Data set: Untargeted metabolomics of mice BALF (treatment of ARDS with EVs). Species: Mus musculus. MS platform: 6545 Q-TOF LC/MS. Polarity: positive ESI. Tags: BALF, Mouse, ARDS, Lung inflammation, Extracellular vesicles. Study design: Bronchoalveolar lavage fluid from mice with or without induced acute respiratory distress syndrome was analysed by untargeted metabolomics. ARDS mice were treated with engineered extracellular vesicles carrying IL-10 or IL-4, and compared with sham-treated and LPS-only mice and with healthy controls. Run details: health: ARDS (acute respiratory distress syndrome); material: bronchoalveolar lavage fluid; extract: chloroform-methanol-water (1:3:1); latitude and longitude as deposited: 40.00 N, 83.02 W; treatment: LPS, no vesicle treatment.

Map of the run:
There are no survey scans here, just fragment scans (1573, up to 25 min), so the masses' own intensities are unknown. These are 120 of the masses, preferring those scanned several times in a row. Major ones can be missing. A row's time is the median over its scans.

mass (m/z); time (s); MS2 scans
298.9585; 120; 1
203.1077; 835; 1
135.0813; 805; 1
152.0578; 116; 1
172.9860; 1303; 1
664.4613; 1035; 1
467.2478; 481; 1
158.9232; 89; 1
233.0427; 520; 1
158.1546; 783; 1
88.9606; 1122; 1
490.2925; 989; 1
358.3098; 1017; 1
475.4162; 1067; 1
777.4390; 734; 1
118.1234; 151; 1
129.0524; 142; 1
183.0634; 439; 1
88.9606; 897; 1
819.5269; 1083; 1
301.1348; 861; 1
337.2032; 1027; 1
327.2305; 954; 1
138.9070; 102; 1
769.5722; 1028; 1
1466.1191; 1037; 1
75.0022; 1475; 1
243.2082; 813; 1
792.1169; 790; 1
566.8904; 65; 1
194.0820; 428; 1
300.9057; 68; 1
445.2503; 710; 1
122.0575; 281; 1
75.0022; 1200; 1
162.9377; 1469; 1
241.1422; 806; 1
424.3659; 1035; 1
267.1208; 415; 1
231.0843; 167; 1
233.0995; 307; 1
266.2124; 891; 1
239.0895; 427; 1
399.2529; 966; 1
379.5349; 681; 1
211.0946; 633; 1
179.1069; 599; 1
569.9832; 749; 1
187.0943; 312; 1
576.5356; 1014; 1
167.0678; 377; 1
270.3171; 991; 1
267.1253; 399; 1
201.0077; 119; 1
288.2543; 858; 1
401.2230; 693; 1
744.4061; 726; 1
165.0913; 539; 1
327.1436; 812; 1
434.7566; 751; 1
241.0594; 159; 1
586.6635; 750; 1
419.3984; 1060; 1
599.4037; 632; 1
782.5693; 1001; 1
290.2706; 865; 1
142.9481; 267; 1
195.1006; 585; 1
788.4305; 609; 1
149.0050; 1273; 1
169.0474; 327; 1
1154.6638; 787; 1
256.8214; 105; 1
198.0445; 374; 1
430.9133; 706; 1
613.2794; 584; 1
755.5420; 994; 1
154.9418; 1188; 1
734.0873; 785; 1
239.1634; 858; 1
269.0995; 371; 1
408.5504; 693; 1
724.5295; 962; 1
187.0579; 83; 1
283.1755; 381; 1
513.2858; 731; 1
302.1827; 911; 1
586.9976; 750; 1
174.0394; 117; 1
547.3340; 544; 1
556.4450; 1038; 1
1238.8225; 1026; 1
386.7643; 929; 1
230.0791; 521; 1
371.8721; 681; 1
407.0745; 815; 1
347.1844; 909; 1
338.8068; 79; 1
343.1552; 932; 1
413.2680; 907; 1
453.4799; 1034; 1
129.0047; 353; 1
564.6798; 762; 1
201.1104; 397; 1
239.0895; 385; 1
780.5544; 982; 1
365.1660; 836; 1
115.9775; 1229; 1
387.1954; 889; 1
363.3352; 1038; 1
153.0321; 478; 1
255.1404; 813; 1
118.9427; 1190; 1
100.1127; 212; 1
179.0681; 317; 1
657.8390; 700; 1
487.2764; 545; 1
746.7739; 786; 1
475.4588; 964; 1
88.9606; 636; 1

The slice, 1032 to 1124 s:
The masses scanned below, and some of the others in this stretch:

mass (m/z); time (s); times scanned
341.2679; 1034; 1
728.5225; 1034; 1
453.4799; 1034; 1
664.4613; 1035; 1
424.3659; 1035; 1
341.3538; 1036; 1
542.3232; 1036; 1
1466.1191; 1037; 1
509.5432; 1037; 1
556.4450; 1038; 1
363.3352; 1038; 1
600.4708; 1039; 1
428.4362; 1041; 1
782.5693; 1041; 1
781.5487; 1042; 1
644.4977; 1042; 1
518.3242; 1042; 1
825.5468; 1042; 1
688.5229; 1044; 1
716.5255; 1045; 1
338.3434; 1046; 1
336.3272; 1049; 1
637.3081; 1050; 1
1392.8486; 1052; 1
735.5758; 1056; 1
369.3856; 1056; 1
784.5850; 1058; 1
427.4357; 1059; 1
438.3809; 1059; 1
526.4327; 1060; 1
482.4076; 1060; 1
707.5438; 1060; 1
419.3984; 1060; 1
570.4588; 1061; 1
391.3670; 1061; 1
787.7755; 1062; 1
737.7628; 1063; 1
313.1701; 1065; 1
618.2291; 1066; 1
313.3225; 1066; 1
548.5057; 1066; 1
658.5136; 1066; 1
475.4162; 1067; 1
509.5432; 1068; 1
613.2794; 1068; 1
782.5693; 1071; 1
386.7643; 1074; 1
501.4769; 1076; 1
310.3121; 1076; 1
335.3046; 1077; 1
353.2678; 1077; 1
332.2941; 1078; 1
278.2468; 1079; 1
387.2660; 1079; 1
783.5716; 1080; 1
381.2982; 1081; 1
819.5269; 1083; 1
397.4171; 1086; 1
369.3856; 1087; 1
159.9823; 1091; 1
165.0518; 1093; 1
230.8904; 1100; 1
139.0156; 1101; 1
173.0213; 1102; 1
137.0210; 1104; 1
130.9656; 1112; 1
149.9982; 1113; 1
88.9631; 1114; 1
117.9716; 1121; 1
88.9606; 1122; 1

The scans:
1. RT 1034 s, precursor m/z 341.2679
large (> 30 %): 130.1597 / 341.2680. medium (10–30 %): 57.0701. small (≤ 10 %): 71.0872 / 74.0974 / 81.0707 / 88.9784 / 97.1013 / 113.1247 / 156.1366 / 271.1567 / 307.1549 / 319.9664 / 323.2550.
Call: The ion is C18H38NaO4+. This ion alone may not settle the call.

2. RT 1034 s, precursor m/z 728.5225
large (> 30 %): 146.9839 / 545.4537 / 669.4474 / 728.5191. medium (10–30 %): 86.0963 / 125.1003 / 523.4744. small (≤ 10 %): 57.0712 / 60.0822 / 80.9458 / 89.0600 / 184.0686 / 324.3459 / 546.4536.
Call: Likely formula C38H76NO8P ([M+Na]+, ion C38H76NNaO8P+). (p = 0.72). Likely class: Glycerophospholipids.
Annotated peaks:
m/z 57.0712 C4H9+
m/z 86.0963 C5H12N+
m/z 146.9839 C4H4O4P+
m/z 669.4474 C35H67NaO8P+ (C3H9N lost)
m/z 728.5191 precursor

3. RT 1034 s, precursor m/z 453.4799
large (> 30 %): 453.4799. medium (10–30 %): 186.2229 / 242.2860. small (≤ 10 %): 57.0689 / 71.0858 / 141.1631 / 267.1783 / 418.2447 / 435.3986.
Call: [M+H]+ of C29H60N2O; a weak lead is 1-dodecyl-3-hexadecylurea, CCCCCCCCCCCCCCCCNC(=O)NCCCCCCCCCCCC or something close to it. (p = 0.55). Likely class: Organic carbonic acids and derivatives.
Annotated peaks:
m/z 57.0689 C4H9+
m/z 141.1631 C10H21+
m/z 186.2229 C12H28N+
m/z 242.2860 C16H36N+
m/z 453.4799 precursor

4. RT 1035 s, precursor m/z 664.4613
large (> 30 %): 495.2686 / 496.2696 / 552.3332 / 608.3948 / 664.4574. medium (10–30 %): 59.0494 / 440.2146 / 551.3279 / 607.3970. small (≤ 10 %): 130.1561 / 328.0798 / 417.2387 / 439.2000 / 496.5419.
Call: Best ion formula, uncertain: C42H64O4P+. The selected precursor is its M+1 isotope peak. (p = 0.74)

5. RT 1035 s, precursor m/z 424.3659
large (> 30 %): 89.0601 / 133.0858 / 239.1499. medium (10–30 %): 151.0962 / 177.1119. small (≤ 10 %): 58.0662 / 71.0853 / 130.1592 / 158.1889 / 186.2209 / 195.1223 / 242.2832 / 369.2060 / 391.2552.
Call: [M+NH4]+ of C22H46O6; probably Laureth-5, CCCCCCCCCCCCOCCOCCOCCOCCOCCO or a near isomer. (p = 0.76).
Annotated peaks:
m/z 71.0853 C5H11+
m/z 151.0962 C6H15O4+
m/z 186.2209 C12H28N+
m/z 195.1223 C8H19O5+
m/z 239.1499 C10H23O6+
m/z 242.2832 C16H36N+
Chance of each structure for C22H46O6 [M+NH4]+:
Laureth-5, CCCCCCCCCCCCOCCOCCOCCOCCOCCO: 0.48
CCCCCCCCCCC(C)OCCOCCOCCOCCOCCO: 0.17
CCCCCCCCCC(CC)OCCOCCOCCOCCOCCO: 0.09
CCCCCCCC(CCCC)OCCOCCOCCOCCOCCO: 0.04
not listed: 0.22

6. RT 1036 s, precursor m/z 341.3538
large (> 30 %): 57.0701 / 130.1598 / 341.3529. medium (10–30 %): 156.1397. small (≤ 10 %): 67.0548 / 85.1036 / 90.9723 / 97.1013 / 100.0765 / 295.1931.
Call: Likely formula C21H44N2O ([M+H]+, ion C21H45N2O+). (p = 0.98). Likely class: Organic carbonic acids and derivatives.
Annotated peaks:
m/z 57.0701 C4H9+
m/z 100.0765 C5H10NO+
m/z 130.1598 C8H20N+
m/z 156.1397 C9H18NO+
m/z 341.3529 precursor
Chance of each structure for C21H44N2O [M+H]+:
1,1-dibutyl-3-dodecylurea, CCCCCCCCCCCCNC(=O)N(CCCC)CCCC: 0.48
not listed: 0.52

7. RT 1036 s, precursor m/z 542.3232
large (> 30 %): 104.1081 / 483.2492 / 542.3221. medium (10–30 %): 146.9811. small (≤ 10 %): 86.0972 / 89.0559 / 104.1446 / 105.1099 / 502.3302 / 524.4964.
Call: Likely formula C26H50NO7P ([M+Na]+, ion C26H50NNaO7P+). (p = 0.98). Likely class: Glycerophospholipids.
Annotated peaks:
m/z 86.0972 C5H12N+
m/z 104.1081 C5H14NO+
m/z 146.9811 C2H5NaO4P+
m/z 483.2492 C23H41NaO7P+ (C3H9N lost)
m/z 542.3221 precursor

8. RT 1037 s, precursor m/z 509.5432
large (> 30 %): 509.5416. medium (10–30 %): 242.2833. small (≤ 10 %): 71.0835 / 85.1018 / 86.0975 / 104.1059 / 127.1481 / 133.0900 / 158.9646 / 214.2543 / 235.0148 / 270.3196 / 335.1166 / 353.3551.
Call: No confident match or formula.

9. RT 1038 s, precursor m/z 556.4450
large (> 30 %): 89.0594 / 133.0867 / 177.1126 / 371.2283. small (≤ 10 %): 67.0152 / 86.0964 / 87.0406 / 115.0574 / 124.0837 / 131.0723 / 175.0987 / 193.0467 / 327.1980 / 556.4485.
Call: [M+NH4]+ of C28H58O9; probably Octaethylene glycol monododecyl ether, CCCCCCCCCCCCOCCOCCOCCOCCOCCOCCOCCOCCO or a near isomer. (p = 0.73). Likely class: Organooxygen compounds.
Annotated peaks:
m/z 89.0594 C4H9O2+
m/z 133.0867 C6H13O3+
m/z 177.1126 C8H17O4+
m/z 371.2283 C16H35O9+
m/z 556.4485 precursor

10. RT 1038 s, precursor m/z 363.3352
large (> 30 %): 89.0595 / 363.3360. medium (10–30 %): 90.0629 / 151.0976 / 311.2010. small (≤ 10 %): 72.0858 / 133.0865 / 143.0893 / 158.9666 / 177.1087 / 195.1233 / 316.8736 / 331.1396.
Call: Appears at about the same time as scan 6, and the two masses fit one molecule, C21H44N2O, as [M+H]+ there and [M+Na]+ here. So this ion is probably C21H44N2NaO+.

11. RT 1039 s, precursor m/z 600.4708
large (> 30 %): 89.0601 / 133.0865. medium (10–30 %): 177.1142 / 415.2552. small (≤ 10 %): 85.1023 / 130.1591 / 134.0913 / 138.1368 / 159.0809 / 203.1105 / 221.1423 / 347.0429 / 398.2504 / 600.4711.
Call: [M+NH4]+ of C30H62O10; probably Polidocanol, CCCCCCCCCCCCOCCOCCOCCOCCOCCOCCOCCOCCOCCO or a near isomer. (p = 0.82). Likely class: Organooxygen compounds.
Annotated peaks:
m/z 85.1023 C6H13+
m/z 89.0601 C4H9O2+
m/z 133.0865 C6H13O3+
m/z 159.0809 C11H11O+
m/z 415.2552 C18H39O10+
m/z 600.4711 precursor

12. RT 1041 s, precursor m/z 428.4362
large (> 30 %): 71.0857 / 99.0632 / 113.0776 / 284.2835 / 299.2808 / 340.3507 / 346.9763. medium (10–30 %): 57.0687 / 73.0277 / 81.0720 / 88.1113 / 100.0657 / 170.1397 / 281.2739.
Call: No annotation.

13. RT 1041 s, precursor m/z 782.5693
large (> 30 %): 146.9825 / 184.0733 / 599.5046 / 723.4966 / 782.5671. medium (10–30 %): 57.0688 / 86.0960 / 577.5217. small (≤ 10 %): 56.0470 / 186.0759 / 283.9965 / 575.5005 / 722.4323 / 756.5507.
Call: Lipid PC 34:1 (C42H82NO8P, [M+Na]+); chains and positions are not fixed. (p = 0.92).
Annotated peaks:
m/z 57.0688 C4H9+
m/z 86.0960 C5H12N+
m/z 146.9825 C2H5NaO4P+
m/z 723.4966 C39H73NaO8P+ (C3H9N lost)
m/z 782.5671 precursor

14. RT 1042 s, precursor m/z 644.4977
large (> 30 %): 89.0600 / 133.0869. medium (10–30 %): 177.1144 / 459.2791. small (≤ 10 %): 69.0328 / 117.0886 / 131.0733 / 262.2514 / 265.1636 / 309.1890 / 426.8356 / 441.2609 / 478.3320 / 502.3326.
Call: The ion is C32H70NO11+. (p = 0.96). Likely class: Organooxygen compounds.
Annotated peaks:
m/z 69.0328 C4H5O+
m/z 89.0600 C4H9O2+
m/z 133.0869 C6H13O3+
m/z 265.1636 C12H25O6+
m/z 309.1890 C14H29O7+
m/z 459.2791 C20H43O11+

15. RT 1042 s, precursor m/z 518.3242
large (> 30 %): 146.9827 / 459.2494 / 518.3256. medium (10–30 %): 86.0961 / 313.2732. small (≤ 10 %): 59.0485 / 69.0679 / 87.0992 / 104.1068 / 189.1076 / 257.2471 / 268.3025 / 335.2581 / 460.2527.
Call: Tentatively the lipid LPC 16:0 (C24H50NO7P, [M+Na]+). (p = 0.69).
Annotated peaks:
m/z 59.0485 C3H7O+
m/z 86.0961 C5H12N+
m/z 146.9827 C2H5NaO4P+
m/z 313.2732 C19H37O3+
m/z 459.2494 C21H41NaO7P+ (C3H9N lost)
m/z 518.3256 precursor

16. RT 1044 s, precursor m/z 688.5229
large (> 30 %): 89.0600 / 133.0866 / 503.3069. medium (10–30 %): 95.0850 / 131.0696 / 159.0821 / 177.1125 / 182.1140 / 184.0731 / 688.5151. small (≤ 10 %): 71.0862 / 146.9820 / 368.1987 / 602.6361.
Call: Likely formula C34H70O12 ([M+NH4]+, ion C34H74NO12+). (p = 0.75).
Annotated peaks:
m/z 71.0862 C5H11+
m/z 89.0600 C4H9O2+
m/z 95.0850 C7H11+
m/z 131.0696 C6H11O3+
m/z 133.0866 C6H13O3+
m/z 177.1125 C8H17O4+
m/z 503.3069 C22H47O12+
m/z 688.5151 precursor
Chance of each structure for C34H70O12 [M+NH4]+:
CCCCCCCCCCCCOCCOCCOCCOCCOCCOCCOCCOCCOCCOCCOCCO: 0.20
not listed: 0.80

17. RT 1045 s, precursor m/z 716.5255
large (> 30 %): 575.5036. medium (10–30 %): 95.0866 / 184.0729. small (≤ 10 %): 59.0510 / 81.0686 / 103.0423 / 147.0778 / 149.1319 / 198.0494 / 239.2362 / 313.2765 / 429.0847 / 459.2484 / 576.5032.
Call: The ion is C39H75NO8P+. (p = 0.99). Likely class: Glycerophospholipids.
Annotated peaks:
m/z 95.0866 C7H11+
m/z 149.1319 C11H17+
m/z 184.0729 C5H15NO4P+
m/z 239.2362 C16H31O+
m/z 459.2484 C23H40O7P+
m/z 575.5036 C37H67O4+

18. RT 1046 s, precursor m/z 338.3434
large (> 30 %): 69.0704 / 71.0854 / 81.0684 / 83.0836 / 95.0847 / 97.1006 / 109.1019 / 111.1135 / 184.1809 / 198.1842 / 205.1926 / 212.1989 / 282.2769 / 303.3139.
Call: Tentatively the lipid FA 22:1 amide (C22H43NO, [M+H]+).

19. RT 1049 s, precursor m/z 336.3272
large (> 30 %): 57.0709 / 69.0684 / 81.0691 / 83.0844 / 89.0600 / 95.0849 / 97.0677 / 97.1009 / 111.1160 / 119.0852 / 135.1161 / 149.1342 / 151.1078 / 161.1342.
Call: Best ion formula, uncertain: C22H42NO+. (p = 0.84).
Annotated peaks:
m/z 57.0709 C4H9+
m/z 81.0691 C6H9+
m/z 83.0844 C6H11+
m/z 95.0849 C7H11+
m/z 97.1009 C7H13+
m/z 111.1160 C8H15+
m/z 119.0852 C9H11+
m/z 135.1161 C10H15+

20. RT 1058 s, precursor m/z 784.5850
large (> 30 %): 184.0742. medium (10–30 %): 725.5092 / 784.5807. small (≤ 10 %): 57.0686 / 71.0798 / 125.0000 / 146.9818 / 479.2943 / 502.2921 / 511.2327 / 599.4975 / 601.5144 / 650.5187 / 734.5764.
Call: Lipid PC 36:3 (C44H82NO8P, [M+H]+); chains and positions are not fixed. (p = 0.93).
Annotated peaks:
m/z 184.0742 C5H15NO4P+
m/z 725.5092 C41H74O8P+ (C3H9N lost)
m/z 784.5807 precursor

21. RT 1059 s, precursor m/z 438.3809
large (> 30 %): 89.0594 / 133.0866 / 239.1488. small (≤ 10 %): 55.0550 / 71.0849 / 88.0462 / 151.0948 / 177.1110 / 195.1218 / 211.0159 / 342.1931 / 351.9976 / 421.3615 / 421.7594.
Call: Likely formula C23H48O6 ([M+NH4]+, ion C23H52NO6+). (p = 0.94).
Annotated peaks:
m/z 55.0550 C4H7+
m/z 71.0849 C5H11+
m/z 195.1218 C8H19O5+
m/z 239.1488 C10H23O6+
Chance of each structure for C23H48O6 [M+NH4]+:
2-[2-[2-[2-(2-tridecoxyethoxy)ethoxy]ethoxy]ethoxy]ethanol, CCCCCCCCCCCCCOCCOCCOCCOCCOCCO: 0.22
CCCCCCCCCCCC(C)OCCOCCOCCOCCOCCO (in silico): 0.05
not listed: 0.73

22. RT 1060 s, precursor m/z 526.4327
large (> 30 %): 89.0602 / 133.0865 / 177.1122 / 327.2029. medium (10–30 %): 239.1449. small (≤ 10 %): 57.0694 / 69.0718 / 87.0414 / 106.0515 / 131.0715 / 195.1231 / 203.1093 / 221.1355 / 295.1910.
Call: Likely formula C27H56O8 ([M+NH4]+, ion C27H60NO8+). (p = 0.97). Likely class: Organooxygen compounds.
Annotated peaks:
m/z 57.0694 C4H9+
m/z 131.0715 C6H11O3+
m/z 195.1231 C8H19O5+
m/z 327.2029 C14H31O8+
Chance of each structure for C27H56O8 [M+NH4]+:
CCCCCCCCCCCCCOCCOCCOCCOCCOCCOCCOCCO: 0.19
CCCCCCCCCCCC(C)OCCOCCOCCOCCOCCOCCOCCO (in silico): 0.10
not listed: 0.71

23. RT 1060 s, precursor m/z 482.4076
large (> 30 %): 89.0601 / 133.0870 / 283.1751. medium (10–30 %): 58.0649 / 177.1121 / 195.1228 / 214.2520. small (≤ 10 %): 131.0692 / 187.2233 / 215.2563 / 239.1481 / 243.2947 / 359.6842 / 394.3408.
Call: Likely formula C25H52O7 ([M+NH4]+, ion C25H56NO7+). (p = 0.95). Likely class: Organooxygen compounds.
Annotated peaks:
m/z 131.0692 C6H11O3+
m/z 195.1228 C8H19O5+
m/z 214.2520 C14H32N+
m/z 239.1481 C10H23O6+
m/z 283.1751 C12H27O7+
Chance of each structure for C25H52O7 [M+NH4]+:
CCCCCCCCCCCCCOCCOCCOCCOCCOCCOCCO: 0.50
not listed: 0.50

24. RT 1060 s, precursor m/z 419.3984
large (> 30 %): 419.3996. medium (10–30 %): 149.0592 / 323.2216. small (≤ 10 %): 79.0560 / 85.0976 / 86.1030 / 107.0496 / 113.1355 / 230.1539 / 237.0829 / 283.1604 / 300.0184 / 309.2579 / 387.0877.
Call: Best ion formula, uncertain: C25H52N2NaO+. This ion alone may not settle the call.

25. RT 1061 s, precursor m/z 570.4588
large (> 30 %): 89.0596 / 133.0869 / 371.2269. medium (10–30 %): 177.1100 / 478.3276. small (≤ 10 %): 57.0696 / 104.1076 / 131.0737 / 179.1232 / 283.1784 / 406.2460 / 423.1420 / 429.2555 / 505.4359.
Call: Likely formula C29H60O9 ([M+NH4]+, ion C29H64NO9+). (p = 0.92). Likely class: Organooxygen compounds.
Annotated peaks:
m/z 89.0596 C4H9O2+
m/z 133.0869 C6H13O3+
m/z 371.2269 C16H35O9+
Chance of each structure for C29H60O9 [M+NH4]+:
CCCCCCCCCCCC(C)OCCOCCOCCOCCOCCOCCOCCOCCO: 0.26
CCCCCCCCCCCCCOCCOCCOCCOCCOCCOCCOCCOCCO: 0.14
CCCCCCCCCCC(CC)OCCOCCOCCOCCOCCOCCOCCOCCO (in silico): 0.04
CCCCCCC(CCCCCC)OCCOCCOCCOCCOCCOCCOCCOCCO (in silico): 0.03
not listed: 0.53

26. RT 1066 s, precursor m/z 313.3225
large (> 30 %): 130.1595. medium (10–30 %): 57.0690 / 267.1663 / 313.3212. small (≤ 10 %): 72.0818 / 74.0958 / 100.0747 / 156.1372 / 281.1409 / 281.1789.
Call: Likely formula C19H40N2O ([M+H]+, ion C19H41N2O+). (p = 0.97). Likely class: Organic carbonic acids and derivatives.
Annotated peaks:
m/z 57.0690 C4H9+
m/z 72.0818 C4H10N+
m/z 74.0958 C4H12N+
m/z 130.1595 C8H20N+
m/z 313.3212 precursor
Chance of each structure for C19H40N2O [M+H]+:
1,1-dibutyl-3-decylurea, CCCCCCCCCCNC(=O)N(CCCC)CCCC: 0.28
not listed: 0.72

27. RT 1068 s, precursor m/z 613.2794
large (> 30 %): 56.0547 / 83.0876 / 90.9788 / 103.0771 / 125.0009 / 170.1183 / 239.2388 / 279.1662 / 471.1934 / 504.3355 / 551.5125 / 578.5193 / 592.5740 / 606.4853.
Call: No annotation.

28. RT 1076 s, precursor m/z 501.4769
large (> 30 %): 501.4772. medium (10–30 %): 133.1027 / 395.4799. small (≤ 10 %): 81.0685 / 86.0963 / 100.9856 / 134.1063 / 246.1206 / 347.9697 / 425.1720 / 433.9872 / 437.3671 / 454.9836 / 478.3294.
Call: Best ion formula, uncertain: C31H62N2NaO+. This ion alone may not settle the call.

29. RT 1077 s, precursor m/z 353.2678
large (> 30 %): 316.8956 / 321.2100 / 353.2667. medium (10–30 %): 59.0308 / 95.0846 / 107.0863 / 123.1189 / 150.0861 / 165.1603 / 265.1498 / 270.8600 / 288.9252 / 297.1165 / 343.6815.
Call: No confident match or formula.

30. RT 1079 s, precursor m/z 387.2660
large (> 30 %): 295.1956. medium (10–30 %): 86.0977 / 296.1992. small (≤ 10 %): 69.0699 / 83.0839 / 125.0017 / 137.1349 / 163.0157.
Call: Formula candidates: C23H35N2O3+ 0.39.

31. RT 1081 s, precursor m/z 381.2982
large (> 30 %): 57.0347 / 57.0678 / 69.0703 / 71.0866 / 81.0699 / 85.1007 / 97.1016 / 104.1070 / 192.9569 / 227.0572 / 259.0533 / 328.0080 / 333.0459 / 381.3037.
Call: Not annotated.

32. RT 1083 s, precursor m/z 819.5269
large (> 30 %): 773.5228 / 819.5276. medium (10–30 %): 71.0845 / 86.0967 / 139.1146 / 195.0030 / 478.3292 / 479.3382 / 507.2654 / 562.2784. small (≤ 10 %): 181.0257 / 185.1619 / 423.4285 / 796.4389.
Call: Neutral losses: CH2O2 to 773.5228.

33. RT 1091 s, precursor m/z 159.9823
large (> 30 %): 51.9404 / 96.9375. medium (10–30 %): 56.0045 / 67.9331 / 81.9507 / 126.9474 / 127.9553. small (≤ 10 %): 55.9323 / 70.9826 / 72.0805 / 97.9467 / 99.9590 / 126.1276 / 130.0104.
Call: Likely inorganic or metal-containing ion. (p = 0.80)

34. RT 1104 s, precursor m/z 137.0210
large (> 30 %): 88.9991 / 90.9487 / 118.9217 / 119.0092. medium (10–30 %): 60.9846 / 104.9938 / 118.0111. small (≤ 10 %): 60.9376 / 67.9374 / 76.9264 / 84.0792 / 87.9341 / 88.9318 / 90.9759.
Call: Likely inorganic or metal-containing ion. (p = 0.80)

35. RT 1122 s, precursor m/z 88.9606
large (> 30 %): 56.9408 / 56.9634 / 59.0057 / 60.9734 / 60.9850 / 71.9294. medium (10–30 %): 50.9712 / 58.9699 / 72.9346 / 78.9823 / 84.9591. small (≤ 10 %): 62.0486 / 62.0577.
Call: Likely inorganic or metal-containing ion. (p = 0.80)

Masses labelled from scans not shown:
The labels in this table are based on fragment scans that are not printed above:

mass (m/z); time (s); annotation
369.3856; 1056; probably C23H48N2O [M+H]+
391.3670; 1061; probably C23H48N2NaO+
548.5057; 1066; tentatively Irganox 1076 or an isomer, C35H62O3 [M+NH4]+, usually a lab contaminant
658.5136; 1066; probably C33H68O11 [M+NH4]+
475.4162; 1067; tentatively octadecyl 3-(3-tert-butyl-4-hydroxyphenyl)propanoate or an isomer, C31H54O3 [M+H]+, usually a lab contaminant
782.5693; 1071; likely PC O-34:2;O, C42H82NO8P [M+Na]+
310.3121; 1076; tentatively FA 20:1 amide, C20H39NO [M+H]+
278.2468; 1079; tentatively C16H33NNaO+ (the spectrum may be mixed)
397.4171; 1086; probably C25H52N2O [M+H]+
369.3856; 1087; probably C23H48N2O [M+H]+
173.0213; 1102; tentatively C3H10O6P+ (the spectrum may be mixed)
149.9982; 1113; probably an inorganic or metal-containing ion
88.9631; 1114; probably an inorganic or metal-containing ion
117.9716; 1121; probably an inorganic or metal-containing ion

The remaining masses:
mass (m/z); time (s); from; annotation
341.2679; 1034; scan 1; probably C18H38NaO4+
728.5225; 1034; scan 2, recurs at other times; probably C38H76NO8P [M+Na]+ (perhaps background, or a peak's tail)
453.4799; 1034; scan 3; tentatively 1-dodecyl-3-hexadecylurea or an isomer, C29H60N2O [M+H]+, usually a lab contaminant
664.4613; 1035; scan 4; perhaps an isotope peak of C42H64O4P+
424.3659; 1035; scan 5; likely Laureth-5 or an isomer, C22H46O6 [M+NH4]+, usually a lab contaminant
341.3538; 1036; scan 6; probably C21H44N2O [M+H]+
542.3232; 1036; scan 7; probably C26H50NO7P [M+Na]+
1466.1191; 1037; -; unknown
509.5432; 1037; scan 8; unknown
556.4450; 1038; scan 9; likely Octaethylene glycol monododecyl ether or an isomer, C28H58O9 [M+NH4]+, usually a lab contaminant
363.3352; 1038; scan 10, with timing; probably [M+Na]+ of the molecule that gives 341.3538 (C21H44N2O)
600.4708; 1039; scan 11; likely Polidocanol or an isomer, C30H62O10 [M+NH4]+, usually a lab contaminant
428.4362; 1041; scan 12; unknown
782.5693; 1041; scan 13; PC 34:1, C42H82NO8P [M+Na]+
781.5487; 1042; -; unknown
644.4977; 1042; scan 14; C32H70NO11+
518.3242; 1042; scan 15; tentatively LPC 16:0, C24H50NO7P [M+Na]+
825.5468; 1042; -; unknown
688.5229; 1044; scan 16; probably C34H70O12 [M+NH4]+
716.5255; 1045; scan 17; C39H75NO8P+
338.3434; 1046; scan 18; tentatively FA 22:1 amide, C22H43NO [M+H]+, usually a lab contaminant
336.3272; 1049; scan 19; tentatively C22H42NO+
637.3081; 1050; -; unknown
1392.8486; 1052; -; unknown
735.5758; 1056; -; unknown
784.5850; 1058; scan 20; PC 36:3, C44H82NO8P [M+H]+
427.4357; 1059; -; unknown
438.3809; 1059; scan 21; probably C23H48O6 [M+NH4]+
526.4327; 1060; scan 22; probably C27H56O8 [M+NH4]+
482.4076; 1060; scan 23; probably C25H52O7 [M+NH4]+
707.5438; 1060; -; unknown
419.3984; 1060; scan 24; tentatively C25H52N2NaO+
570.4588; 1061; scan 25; probably C29H60O9 [M+NH4]+
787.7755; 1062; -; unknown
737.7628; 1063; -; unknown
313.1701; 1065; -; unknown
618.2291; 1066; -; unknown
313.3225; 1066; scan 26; probably C19H40N2O [M+H]+
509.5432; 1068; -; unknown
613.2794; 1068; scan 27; unknown
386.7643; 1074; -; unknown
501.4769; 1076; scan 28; tentatively C31H62N2NaO+
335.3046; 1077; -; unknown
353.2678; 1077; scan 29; unknown
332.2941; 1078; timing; probably [M+Na]+ of the molecule that gives 310.3121 (tentatively FA 20:1 amide)
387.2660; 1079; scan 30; unknown
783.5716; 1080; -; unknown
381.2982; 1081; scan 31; unknown
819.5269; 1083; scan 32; unknown
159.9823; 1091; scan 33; probably an inorganic or metal-containing ion
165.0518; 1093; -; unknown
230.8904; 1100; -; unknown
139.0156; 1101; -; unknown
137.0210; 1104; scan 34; probably an inorganic or metal-containing ion
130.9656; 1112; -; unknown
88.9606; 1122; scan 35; probably an inorganic or metal-containing ion

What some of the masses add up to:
- At 1036 s, 2 masses probably come from one molecule, C21H44N2O: 341.3538 [M+H]+ and 363.3352 [M+Na]+.
- At 1076 s, 2 masses probably come from one molecule, tentatively FA 20:1 amide (C20H39NO): 310.3121 [M+H]+ and 332.2941 [M+Na]+.